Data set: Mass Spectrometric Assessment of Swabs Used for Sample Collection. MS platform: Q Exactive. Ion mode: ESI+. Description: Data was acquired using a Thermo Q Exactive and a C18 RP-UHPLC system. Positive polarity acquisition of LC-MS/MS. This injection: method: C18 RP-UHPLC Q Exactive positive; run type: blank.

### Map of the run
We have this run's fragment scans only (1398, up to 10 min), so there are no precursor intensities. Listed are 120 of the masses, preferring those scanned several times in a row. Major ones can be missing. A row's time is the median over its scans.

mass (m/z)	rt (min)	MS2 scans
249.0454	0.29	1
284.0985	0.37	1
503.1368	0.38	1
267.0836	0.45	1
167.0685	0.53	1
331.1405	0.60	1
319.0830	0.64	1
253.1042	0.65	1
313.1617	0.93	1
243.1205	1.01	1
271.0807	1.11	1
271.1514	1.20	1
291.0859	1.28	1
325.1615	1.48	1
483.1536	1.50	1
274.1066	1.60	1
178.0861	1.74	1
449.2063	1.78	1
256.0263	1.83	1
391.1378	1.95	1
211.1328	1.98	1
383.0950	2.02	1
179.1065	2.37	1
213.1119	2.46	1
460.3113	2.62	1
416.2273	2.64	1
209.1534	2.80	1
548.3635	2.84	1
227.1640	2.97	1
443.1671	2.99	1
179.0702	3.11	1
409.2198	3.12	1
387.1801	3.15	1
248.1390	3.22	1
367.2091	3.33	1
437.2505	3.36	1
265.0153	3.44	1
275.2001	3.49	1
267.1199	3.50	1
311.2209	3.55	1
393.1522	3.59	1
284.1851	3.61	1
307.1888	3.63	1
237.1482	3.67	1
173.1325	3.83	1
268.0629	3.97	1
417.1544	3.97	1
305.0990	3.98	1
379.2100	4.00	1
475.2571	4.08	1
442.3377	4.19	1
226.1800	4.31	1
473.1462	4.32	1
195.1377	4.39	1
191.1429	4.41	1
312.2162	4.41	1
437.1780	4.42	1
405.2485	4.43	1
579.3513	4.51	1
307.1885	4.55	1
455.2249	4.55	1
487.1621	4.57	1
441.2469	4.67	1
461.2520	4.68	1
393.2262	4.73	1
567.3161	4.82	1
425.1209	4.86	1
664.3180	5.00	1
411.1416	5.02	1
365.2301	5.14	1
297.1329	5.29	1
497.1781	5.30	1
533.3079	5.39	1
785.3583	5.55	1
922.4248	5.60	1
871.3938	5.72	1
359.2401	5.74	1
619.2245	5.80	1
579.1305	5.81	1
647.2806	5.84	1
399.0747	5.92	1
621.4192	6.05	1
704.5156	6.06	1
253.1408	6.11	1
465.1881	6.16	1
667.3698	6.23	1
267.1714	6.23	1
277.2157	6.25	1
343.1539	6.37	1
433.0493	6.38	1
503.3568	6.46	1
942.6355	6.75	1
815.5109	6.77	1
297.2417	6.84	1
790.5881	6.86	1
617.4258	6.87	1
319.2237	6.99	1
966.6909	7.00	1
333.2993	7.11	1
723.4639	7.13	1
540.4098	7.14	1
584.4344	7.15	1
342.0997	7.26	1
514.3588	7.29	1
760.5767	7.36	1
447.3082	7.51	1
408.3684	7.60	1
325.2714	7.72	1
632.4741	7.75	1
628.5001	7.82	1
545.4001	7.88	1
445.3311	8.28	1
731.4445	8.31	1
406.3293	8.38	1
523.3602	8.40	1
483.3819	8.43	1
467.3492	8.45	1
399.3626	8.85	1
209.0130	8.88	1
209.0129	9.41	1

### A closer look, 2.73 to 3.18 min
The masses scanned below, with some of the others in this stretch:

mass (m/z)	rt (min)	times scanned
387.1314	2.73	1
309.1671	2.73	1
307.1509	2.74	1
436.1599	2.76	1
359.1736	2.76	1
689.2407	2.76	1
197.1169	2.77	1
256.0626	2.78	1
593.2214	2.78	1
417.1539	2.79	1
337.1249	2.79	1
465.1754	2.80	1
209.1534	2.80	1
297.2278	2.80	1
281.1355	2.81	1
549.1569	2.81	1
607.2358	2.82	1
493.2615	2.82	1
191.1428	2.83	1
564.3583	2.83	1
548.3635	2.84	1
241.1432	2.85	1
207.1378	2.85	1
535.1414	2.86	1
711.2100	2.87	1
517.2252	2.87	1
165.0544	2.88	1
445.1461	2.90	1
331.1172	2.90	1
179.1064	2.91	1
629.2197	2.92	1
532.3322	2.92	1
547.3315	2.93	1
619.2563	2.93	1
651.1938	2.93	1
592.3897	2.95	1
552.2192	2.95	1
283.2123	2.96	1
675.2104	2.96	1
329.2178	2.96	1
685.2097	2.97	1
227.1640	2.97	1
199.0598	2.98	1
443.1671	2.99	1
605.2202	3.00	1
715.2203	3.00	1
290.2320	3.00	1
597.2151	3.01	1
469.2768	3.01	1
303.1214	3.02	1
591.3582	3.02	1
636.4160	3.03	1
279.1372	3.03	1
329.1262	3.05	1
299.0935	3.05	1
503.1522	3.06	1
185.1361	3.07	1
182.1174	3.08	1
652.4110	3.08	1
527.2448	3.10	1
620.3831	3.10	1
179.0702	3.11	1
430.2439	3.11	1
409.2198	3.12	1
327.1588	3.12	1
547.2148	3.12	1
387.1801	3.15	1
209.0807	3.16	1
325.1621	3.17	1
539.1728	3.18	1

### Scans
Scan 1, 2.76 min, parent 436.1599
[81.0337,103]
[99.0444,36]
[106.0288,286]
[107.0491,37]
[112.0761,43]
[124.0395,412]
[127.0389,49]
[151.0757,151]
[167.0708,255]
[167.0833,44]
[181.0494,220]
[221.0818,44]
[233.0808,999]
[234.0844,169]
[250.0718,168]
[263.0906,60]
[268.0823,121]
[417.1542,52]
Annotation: Ion C21H26NO9+, likely [M+H]+ of C21H25NO9; structure open. (p = 0.89). Class: Organooxygen compounds.
Fragment ions:
  268.0823 C12H14NO6+
  263.0906 C14H15O5+
  250.0718 C12H12NO5+
  233.0808 C13H13O4+
  221.0818 C12H13O4+
  181.0494 C9H9O4+
  167.0708 C9H11O3+
  151.0757 C9H11O2+
  127.0389 C6H7O3+
  124.0395 C6H6NO2+
  112.0761 C6H10NO+
  106.0288 C6H4NO+
  81.0337 C5H5O+

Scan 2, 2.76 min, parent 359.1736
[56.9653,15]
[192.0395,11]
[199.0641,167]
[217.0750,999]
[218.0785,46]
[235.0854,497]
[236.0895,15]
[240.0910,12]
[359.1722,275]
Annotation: Likely metal adduct ion. (p = 0.77)

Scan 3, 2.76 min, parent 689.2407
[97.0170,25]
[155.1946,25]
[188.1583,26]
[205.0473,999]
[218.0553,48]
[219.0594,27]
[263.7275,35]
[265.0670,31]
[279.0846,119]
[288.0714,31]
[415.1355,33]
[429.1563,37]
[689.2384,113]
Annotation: Ion C32H42NaO15+, likely [M+Na]+ of C32H42O15; structure open. (p = 0.80).
Chance of each structure for C32H42O15 [M+Na]+:
  COc1cc(C(O)C(CO)Oc2c(OC)cc(C(O)C(CO)Oc3c(OC)cc(C(O)C(O)CO)cc3OC)cc2OC)ccc1O (in silico) (0.13)
  not listed (0.87)
Fragment ions:
  689.2384 C32H42NaO15+ (precursor)
  279.0846 C12H16NaO6+
  205.0473 C9H10NaO4+

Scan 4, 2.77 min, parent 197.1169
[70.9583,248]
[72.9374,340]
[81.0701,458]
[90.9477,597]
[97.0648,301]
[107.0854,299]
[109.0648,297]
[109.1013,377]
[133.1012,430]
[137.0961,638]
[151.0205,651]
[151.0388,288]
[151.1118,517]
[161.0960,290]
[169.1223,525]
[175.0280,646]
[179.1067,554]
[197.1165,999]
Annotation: Composition C11H17O3+; not identified further. (p = 0.99).
Chance of each structure for C11H16O3 [M+H]+:
  Loliolide, CC1(C)CC(O)CC2(C)OC(=O)C=C12 (0.25)
  3-(2,5-dimethyl-6-oxocyclohexen-1-yl)propanoic acid, CC1=C(CCC(=O)O)C(=O)C(C)CC1 (0.12)
  4-hydroxy-4,8,8-trimethyl-9-oxabicyclo[4.2.1]non-1-en-3-one, CC1(C)CC2CC(C)(O)C(=O)C=C1O2 (0.05)
  5-[(E)-3-oxobut-1-enyl]-5-propan-2-yloxolan-2-one, CC(=O)C=CC1(C(C)C)CCC(=O)O1 (0.05)
  not listed (0.53)
Fragment ions:
  197.1165 C11H17O3+ (precursor)
  179.1067 C11H15O2+ (loss of H2O)
  169.1223 C10H17O2+ (loss of CO)
  161.0960 C11H13O+ (loss of 2 H2O)
  151.1118 C10H15O+ (loss of CH2O2)
  137.0961 C9H13O+ (loss of C2H4O2)
  133.1012 C10H13+ (loss of CH2O2 + H2O)
  109.1013 C8H13+ (loss of C3H4O3)
  109.0648 C7H9O+ (loss of C4H8O2)
  107.0854 C8H11+ (loss of C3H6O3)
  97.0648 C6H9O+
  81.0701 C6H9+

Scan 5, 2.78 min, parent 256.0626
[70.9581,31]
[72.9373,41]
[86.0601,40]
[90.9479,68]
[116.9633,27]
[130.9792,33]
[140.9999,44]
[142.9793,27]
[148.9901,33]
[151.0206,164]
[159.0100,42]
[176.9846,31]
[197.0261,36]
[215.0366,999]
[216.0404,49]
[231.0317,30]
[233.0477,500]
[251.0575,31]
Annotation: Likely iron adduct ion: FeC10H18NO3+. (p = 0.79)

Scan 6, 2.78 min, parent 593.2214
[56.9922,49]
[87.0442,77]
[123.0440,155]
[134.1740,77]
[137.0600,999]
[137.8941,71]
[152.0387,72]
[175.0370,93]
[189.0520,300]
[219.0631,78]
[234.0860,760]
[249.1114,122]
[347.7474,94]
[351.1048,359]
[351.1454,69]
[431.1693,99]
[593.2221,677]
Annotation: [M+Na]+ of C27H38O13; a weak lead is COc1cc(C(O)C(CO)Oc2c(OC)cc(CCCO)cc2OC)ccc1OC1OC(CO)C(O)C(O)C1O or something close to it. (p = 0.51). Class: Lignan glycosides.
Chance of each structure for C27H38O13 [M+Na]+:
  COc1cc(C(O)C(CO)Oc2c(OC)cc(CCCO)cc2OC)ccc1OC1OC(CO)C(O)C(O)C1O (0.21)
  not listed (0.79)
Fragment ions:
  593.2221 C27H38NaO13+ (precursor)
  351.1454 C18H23O7+
  351.1048 C15H20NaO8+
  249.1114 C14H17O4+
  234.0860 C11H15NaO4+•
  219.0631 C10H12NaO4+
  189.0520 C9H10NaO3+
  175.0370 C8H8NaO3+
  137.0600 C8H9O2+
  123.0440 C7H7O2+
  87.0442 C4H7O2+

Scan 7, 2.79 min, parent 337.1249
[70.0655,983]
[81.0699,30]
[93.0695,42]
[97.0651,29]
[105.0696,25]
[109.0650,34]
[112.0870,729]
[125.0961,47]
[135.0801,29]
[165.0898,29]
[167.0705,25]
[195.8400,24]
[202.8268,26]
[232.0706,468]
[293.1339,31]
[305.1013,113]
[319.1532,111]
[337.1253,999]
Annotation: By mass alone: 112.0870 C5H10N3+, 70.0655 C4H8N+. Often a marker: 70.0655 (proline immonium); isomers are possible. Formula candidates: C13H17N6O5+ 0.27.

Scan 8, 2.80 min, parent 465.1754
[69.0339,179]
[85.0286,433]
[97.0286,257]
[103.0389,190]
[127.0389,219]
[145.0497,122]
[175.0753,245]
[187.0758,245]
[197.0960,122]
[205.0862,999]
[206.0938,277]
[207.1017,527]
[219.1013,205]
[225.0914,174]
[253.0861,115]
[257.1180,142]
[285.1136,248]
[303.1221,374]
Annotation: Best ion formula, uncertain: C23H29O10+. (p = 0.74).
Fragment ions:
  303.1221 C17H19O5+
  257.1180 C16H17O3+
  253.0861 C16H13O3+
  225.0914 C15H13O2+
  219.1013 C13H15O3+
  207.1017 C12H15O3+
  206.0938 C12H14O3+•
  205.0862 C12H13O3+
  197.0960 C14H13O+
  187.0758 C12H11O2+
  175.0753 C11H11O2+
  145.0497 C6H9O4+
  127.0389 C6H7O3+
  103.0389 C4H7O3+
  97.0286 C5H5O2+
  85.0286 C4H5O2+
  69.0339 C4H5O+

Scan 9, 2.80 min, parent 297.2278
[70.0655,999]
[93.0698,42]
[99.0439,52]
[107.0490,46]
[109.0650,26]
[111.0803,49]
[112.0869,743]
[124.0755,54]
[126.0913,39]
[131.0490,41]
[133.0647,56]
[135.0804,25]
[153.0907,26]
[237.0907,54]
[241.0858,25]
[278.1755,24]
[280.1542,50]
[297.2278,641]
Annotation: By mass alone: 112.0869 C5H10N3+, 70.0655 C4H8N+. Often a marker: 70.0655 (proline immonium); isomers are possible. Formula candidates: C15H29N4O2+ 0.29.

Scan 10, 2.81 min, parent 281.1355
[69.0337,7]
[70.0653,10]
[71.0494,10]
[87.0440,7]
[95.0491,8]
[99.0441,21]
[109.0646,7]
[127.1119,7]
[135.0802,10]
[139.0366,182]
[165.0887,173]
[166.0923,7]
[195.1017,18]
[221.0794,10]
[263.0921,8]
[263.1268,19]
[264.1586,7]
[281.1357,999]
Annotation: Ion C13H22NaO5+, likely [M+Na]+ of C13H22O5; structure open. (p = 0.72).
Fragment ions:
  281.1357 C13H22NaO5+ (precursor)
  221.0794 C10H14NaO4+ (loss of C3H8O)
  195.1017 C11H15O3+
  165.0887 C8H14NaO2+
  139.0366 C5H8NaO3+
  135.0802 C9H11O+
  127.1119 C8H15O+
  109.0646 C7H9O+
  99.0441 C5H7O2+
  95.0491 C6H7O+
  87.0440 C4H7O2+
  71.0494 C4H7O+

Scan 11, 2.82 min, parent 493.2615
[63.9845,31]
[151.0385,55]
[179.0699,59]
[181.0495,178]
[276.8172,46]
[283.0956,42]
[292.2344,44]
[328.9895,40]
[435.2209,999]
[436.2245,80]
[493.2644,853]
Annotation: Ion C21H42NaO11+, likely [M+Na]+ of C21H42O11; structure open. This ion alone may not settle the call. (p = 0.74).
Fragment ions:
  493.2644 C21H42NaO11+ (precursor)
  181.0495 C9H9O4+
  179.0699 C10H11O3+
  151.0385 C8H7O3+

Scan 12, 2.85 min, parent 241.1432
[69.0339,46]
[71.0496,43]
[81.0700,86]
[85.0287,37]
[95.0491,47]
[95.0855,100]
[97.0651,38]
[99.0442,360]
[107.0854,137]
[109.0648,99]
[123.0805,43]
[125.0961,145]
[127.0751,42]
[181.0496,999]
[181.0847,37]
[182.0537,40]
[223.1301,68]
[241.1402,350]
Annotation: Ion C13H21O4+, likely [M+H]+ of C13H20O4; structure open.

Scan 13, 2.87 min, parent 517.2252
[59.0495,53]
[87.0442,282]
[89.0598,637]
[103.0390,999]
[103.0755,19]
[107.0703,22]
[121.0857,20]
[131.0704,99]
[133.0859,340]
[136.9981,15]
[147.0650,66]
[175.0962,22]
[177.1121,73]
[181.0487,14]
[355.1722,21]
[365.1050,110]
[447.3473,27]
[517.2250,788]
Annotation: Ion C22H38NaO12+, likely [M+Na]+ of C22H38O12; structure open. (p = 0.75).
Fragment ions:
  517.2250 C22H38NaO12+ (precursor)
  365.1050 C12H22NaO11+
  177.1121 C8H17O4+
  147.0650 C6H11O4+
  133.0859 C6H13O3+
  131.0704 C6H11O3+
  103.0390 C4H7O3+
  89.0598 C4H9O2+
  87.0442 C4H7O2+
  59.0495 C3H7O+

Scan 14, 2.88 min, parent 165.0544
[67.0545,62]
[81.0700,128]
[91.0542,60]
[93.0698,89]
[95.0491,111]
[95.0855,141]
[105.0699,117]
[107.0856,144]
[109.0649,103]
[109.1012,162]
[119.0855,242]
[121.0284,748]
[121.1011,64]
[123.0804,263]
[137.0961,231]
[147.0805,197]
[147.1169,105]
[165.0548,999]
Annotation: Composition C9H9O3+; not identified further.

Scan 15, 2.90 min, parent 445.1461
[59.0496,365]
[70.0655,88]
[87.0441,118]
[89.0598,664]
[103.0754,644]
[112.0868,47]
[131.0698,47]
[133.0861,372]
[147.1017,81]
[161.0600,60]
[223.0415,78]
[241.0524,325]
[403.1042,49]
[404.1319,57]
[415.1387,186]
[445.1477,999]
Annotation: By mass alone: 147.1017 C7H15O3+, 133.0861 C6H13O3+, 112.0868 C5H10N3+, 103.0754 C5H11O2+, 89.0598 C4H9O2+, 87.0441 C4H7O2+, 70.0655 C4H8N+, 59.0496 C3H7O+. Often a marker: 133.0861 (polyethylene glycol unit), 89.0598 (polyethylene glycol unit); isomers are possible. Formula candidates: C19H21N6O7+ 0.30; C18H25N2O11+ 0.10.

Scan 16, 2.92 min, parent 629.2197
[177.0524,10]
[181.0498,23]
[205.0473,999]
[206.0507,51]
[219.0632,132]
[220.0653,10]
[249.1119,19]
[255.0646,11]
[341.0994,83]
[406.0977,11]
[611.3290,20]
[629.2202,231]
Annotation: Ion C30H38NaO13+, likely [M+Na]+ of C30H38O13; structure open. (p = 0.76).
Fragment ions:
  629.2202 C30H38NaO13+ (precursor)
  341.0994 C17H18NaO6+
  219.0632 C10H12NaO4+
  205.0473 C9H10NaO4+

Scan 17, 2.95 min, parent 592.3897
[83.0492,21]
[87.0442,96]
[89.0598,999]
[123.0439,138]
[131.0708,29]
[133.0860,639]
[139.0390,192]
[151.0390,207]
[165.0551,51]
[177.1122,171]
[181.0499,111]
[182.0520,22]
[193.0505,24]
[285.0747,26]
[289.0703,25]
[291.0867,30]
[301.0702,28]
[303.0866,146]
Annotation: Ion C26H58NO13+, likely [M+NH4]+ of C26H54O13; structure open. (p = 0.83). Class: Organooxygen compounds.
Fragment ions:
  181.0499 C9H9O4+
  177.1122 C8H17O4+
  165.0551 C9H9O3+
  151.0390 C8H7O3+
  139.0390 C7H7O3+
  133.0860 C6H13O3+
  123.0439 C7H7O2+
  89.0598 C4H9O2+
  87.0442 C4H7O2+

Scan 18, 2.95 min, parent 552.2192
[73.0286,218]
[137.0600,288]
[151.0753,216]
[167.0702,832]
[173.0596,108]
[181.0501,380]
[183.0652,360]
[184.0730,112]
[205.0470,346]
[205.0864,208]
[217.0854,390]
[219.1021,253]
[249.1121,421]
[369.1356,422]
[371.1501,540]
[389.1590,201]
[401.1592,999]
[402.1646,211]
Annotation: By mass alone: 73.0286 C3H5O2+. Formula candidates: C28H35NNaO9+ 0.19.

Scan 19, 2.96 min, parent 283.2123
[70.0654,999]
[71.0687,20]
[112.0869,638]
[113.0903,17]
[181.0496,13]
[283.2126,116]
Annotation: Formula candidates: C14H27N4O2+ 0.53. Top candidate: [M+H]+ of C14H26N4O2. Assuming C14H27N4O2+: peaks explained: 112.0869 C5H10N3+, 70.0654 C4H8N+.

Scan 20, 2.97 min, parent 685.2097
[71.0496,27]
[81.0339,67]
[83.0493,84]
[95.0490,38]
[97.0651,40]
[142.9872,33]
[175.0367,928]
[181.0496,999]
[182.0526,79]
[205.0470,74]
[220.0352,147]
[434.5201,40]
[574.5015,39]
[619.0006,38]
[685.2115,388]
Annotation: Ion C32H38NaO15+, likely [M+Na]+ of C32H38O15; structure open. (p = 0.77).
Fragment ions:
  685.2115 C32H38NaO15+ (precursor)
  220.0352 C9H9NaO5+•
  205.0470 C9H10NaO4+
  181.0496 C9H9O4+
  175.0367 C8H8NaO3+
  83.0493 C5H7O+
  81.0339 C5H5O+

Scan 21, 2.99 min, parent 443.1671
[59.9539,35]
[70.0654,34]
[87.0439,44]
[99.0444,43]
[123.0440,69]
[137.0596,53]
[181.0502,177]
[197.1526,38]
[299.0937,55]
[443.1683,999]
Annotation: By mass alone: 123.0440 C7H7O2+, 99.0444 C5H7O2+, 87.0439 C4H7O2+, 70.0654 C4H8N+. Often a marker: 70.0654 (proline immonium); isomers are possible.

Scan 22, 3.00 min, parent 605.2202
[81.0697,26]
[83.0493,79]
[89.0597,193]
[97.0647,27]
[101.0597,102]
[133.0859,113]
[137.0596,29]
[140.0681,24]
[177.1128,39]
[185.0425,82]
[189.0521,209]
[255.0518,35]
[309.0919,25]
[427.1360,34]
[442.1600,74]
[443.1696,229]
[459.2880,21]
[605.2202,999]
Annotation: [M+Na]+ of C28H38O13; a weak lead is Tortoside B (Manglieside E), COc1cc(C2OCC(Cc3cc(OC)c(OC4OC(CO)C(O)C(O)C4O)c(OC)c3)C2CO)cc(OC)c1O or something close to it. (p = 0.51).
Chance of each structure for C28H38O13 [M+Na]+:
  Tortoside B (Manglieside E), COc1cc(C2OCC(Cc3cc(OC)c(OC4OC(CO)C(O)C(O)C4O)c(OC)c3)C2CO)cc(OC)c1O (0.15)
  5,5'-Dimethoxylariciresinol 4-O-glucoside, COc1cc(CC2COC(c3cc(OC)c(OC4OC(CO)C(O)C(O)C4O)c(OC)c3)C2CO)cc(OC)c1O (0.13)
  COc1cc(C2CC(CO)C(Cc3cc(OC)c(OC4OC(CO)C(O)C(O)C4O)c(OC)c3)O2)cc(OC)c1O (0.05)
  not listed (0.67)
Fragment ions:
  605.2202 C28H38NaO13+ (precursor)
  442.1600 C22H27NaO8+•
  427.1360 C21H24NaO8+
  309.0919 C22H13O2+
  189.0521 C9H10NaO3+
  185.0425 C6H10NaO5+
  177.1128 C8H17O4+
  137.0596 C8H9O2+
  133.0859 C6H13O3+
  101.0597 C5H9O2+
  97.0647 C6H9O+
  89.0597 C4H9O2+
  83.0493 C5H7O+
  81.0697 C6H9+

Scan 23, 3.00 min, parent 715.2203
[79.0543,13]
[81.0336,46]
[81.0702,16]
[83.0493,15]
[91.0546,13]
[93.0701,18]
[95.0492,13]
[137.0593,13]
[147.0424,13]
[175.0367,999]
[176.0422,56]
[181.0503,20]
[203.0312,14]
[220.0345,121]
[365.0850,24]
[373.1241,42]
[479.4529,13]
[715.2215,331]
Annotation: Formula candidates: C33H40NaO16+ 0.69. Top candidate: [M+Na]+ of C33H40O16. Assuming C33H40NaO16+: assigned product ions: 373.1241 C27H17O2+, 175.0367 C8H8NaO3+, 81.0336 C5H5O+.

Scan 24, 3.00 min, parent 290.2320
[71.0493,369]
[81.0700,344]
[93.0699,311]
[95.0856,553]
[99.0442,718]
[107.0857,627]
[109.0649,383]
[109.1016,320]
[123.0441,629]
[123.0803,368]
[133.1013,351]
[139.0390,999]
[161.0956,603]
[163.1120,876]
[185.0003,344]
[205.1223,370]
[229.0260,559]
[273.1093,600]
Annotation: Best ion formula, uncertain: C15H32NO4+. This scan alone may not settle the call. (p = 0.75).
Fragment ions:
  133.1013 C10H13+
  123.0803 C8H11O+
  123.0441 C7H7O2+
  109.1016 C8H13+
  109.0649 C7H9O+
  107.0857 C8H11+
  99.0442 C5H7O2+
  95.0856 C7H11+
  93.0699 C7H9+
  81.0700 C6H9+
  71.0493 C4H7O+

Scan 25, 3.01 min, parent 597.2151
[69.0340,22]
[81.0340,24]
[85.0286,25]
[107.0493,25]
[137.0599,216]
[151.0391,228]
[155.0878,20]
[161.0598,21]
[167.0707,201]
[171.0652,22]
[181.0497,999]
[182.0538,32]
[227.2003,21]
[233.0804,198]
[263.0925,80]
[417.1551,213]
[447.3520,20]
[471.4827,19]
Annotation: Best ion formula, uncertain: C28H37O14+. This scan alone may not settle the call. (p = 0.74).
Fragment ions:
  417.1551 C22H25O8+
  263.0925 C14H15O5+
  233.0804 C13H13O4+
  181.0497 C9H9O4+
  167.0707 C9H11O3+
  151.0391 C8H7O3+
  137.0599 C8H9O2+

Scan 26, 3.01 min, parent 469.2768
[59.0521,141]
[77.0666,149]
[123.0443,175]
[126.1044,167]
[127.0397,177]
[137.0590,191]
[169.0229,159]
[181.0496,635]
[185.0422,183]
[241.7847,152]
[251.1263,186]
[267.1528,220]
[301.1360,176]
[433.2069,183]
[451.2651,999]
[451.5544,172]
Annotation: [M+H]+ of C21H36N6O6, probably O=C(O)CCCCCNc1nc(NCCCCCC(=O)O)nc(NCCCCCC(=O)O)n1. (p = 0.70).
Chance of each structure for C21H36N6O6 [M+H]+:
  O=C(O)CCCCCNc1nc(NCCCCCC(=O)O)nc(NCCCCCC(=O)O)n1 (0.70)
  not listed (0.30)
Fragment ions:
  451.2651 C21H35N6O5+ (loss of H2O)
  181.0496 C9H9O4+
  137.0590 C8H9O2+
  127.0397 C6H7O3+
  123.0443 C7H7O2+

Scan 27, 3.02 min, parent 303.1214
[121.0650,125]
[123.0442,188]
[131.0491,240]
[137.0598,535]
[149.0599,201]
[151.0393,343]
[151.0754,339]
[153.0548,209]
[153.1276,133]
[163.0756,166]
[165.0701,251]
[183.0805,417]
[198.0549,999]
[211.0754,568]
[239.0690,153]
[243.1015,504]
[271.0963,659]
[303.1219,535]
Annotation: Ion C17H19O5+, likely [M+H]+ of C17H18O5; structure open. (p = 0.87).
Fragment ions:
  303.1219 C17H19O5+ (precursor)
  271.0963 C16H15O4+ (loss of CH4O)
  243.1015 C15H15O3+ (loss of C2H4O2)
  211.0754 C14H11O2+ (loss of C3H8O3)
  183.0805 C13H11O+
  165.0701 C13H9+
  163.0756 C10H11O2+
  153.0548 C8H9O3+
  151.0754 C9H11O2+
  151.0393 C8H7O3+
  149.0599 C9H9O2+
  137.0598 C8H9O2+
  131.0491 C9H7O+
  123.0442 C7H7O2+
  121.0650 C8H9O+

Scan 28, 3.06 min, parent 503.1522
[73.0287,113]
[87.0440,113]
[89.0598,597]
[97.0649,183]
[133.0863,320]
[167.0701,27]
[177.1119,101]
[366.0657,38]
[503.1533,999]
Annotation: Formula candidates: C23H28NaO11+ 0.59; C25H27O11+ 0.33. Top candidate: [M+Na]+ of C23H28O11. Assuming C23H28NaO11+: peaks explained: 177.1119 C8H17O4+, 167.0701 C9H11O3+, 133.0863 C6H13O3+, 97.0649 C6H9O+, 89.0598 C4H9O2+, 87.0440 C4H7O2+, 73.0287 C3H5O2+.

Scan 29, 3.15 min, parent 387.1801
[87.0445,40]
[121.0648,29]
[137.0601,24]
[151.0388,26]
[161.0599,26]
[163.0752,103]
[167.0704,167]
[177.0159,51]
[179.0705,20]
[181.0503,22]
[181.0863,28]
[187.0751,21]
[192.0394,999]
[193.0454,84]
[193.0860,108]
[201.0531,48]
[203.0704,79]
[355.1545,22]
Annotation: Best ion formula, uncertain: C22H27O6+. Much of the strong signal is not assigned to this ion.

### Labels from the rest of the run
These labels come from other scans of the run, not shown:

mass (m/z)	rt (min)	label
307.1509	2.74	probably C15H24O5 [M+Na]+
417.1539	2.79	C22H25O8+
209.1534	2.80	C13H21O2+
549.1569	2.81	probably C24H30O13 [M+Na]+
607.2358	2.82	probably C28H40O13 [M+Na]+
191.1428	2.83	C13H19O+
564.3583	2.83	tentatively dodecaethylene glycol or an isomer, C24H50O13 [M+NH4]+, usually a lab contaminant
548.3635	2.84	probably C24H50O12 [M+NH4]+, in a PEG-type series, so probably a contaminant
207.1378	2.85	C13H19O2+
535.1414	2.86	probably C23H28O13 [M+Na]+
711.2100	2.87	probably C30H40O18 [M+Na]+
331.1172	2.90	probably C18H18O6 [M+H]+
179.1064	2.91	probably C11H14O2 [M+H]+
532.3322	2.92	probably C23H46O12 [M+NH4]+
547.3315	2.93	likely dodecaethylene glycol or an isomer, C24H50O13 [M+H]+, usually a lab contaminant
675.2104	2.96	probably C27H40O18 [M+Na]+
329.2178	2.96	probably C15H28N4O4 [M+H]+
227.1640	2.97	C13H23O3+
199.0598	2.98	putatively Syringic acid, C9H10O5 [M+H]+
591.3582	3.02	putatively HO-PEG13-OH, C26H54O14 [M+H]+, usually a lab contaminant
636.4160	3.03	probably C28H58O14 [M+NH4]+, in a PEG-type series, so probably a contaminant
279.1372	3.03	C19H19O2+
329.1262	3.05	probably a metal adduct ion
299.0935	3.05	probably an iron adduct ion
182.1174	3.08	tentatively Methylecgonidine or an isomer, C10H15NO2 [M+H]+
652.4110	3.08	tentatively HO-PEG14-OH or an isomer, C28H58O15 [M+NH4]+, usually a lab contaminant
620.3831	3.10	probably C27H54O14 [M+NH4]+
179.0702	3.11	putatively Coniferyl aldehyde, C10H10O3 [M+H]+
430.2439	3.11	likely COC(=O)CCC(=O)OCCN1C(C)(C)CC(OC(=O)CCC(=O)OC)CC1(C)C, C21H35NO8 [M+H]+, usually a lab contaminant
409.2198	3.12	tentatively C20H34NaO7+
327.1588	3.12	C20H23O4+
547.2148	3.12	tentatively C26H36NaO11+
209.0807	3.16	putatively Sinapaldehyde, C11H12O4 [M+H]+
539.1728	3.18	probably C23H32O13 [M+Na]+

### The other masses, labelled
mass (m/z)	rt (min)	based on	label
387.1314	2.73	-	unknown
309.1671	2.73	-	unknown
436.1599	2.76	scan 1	probably C21H25NO9 [M+H]+
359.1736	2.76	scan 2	probably a metal adduct ion
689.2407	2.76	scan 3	probably C32H42O15 [M+Na]+
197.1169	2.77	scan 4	C11H17O3+
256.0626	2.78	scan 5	probably an iron adduct ion
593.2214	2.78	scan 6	tentatively COc1cc(C(O)C(CO)Oc2c(OC)cc(CCCO)cc2OC)ccc1OC1OC(CO)C(O)C(O)C1O or an isomer, C27H38O13 [M+Na]+
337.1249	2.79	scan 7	unknown
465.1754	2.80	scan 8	tentatively C23H29O10+
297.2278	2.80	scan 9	unknown
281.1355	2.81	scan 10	probably C13H22O5 [M+Na]+
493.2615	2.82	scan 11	probably C21H42O11 [M+Na]+
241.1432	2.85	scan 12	probably C13H20O4 [M+H]+
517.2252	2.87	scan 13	probably C22H38O12 [M+Na]+
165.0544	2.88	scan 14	probably C9H9O3+
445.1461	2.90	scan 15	unknown
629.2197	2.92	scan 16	probably C30H38O13 [M+Na]+
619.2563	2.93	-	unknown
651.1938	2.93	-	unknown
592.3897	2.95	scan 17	probably C26H54O13 [M+NH4]+, in a PEG-type series, so probably a contaminant
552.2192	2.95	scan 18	unknown
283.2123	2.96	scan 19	unknown
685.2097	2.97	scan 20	probably C32H38O15 [M+Na]+
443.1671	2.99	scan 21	unknown
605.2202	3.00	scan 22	tentatively Tortoside B (Manglieside E) or an isomer, C28H38O13 [M+Na]+
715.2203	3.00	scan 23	unknown
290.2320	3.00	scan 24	tentatively C15H32NO4+
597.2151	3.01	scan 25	tentatively C28H37O14+
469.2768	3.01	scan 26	likely O=C(O)CCCCCNc1nc(NCCCCCC(=O)O)nc(NCCCCCC(=O)O)n1, C21H36N6O6 [M+H]+, usually a lab contaminant
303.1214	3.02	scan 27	probably C17H18O5 [M+H]+
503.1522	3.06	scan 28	unknown
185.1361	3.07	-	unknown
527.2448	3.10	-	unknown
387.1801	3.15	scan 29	tentatively C22H27O6+ (the spectrum may be mixed)
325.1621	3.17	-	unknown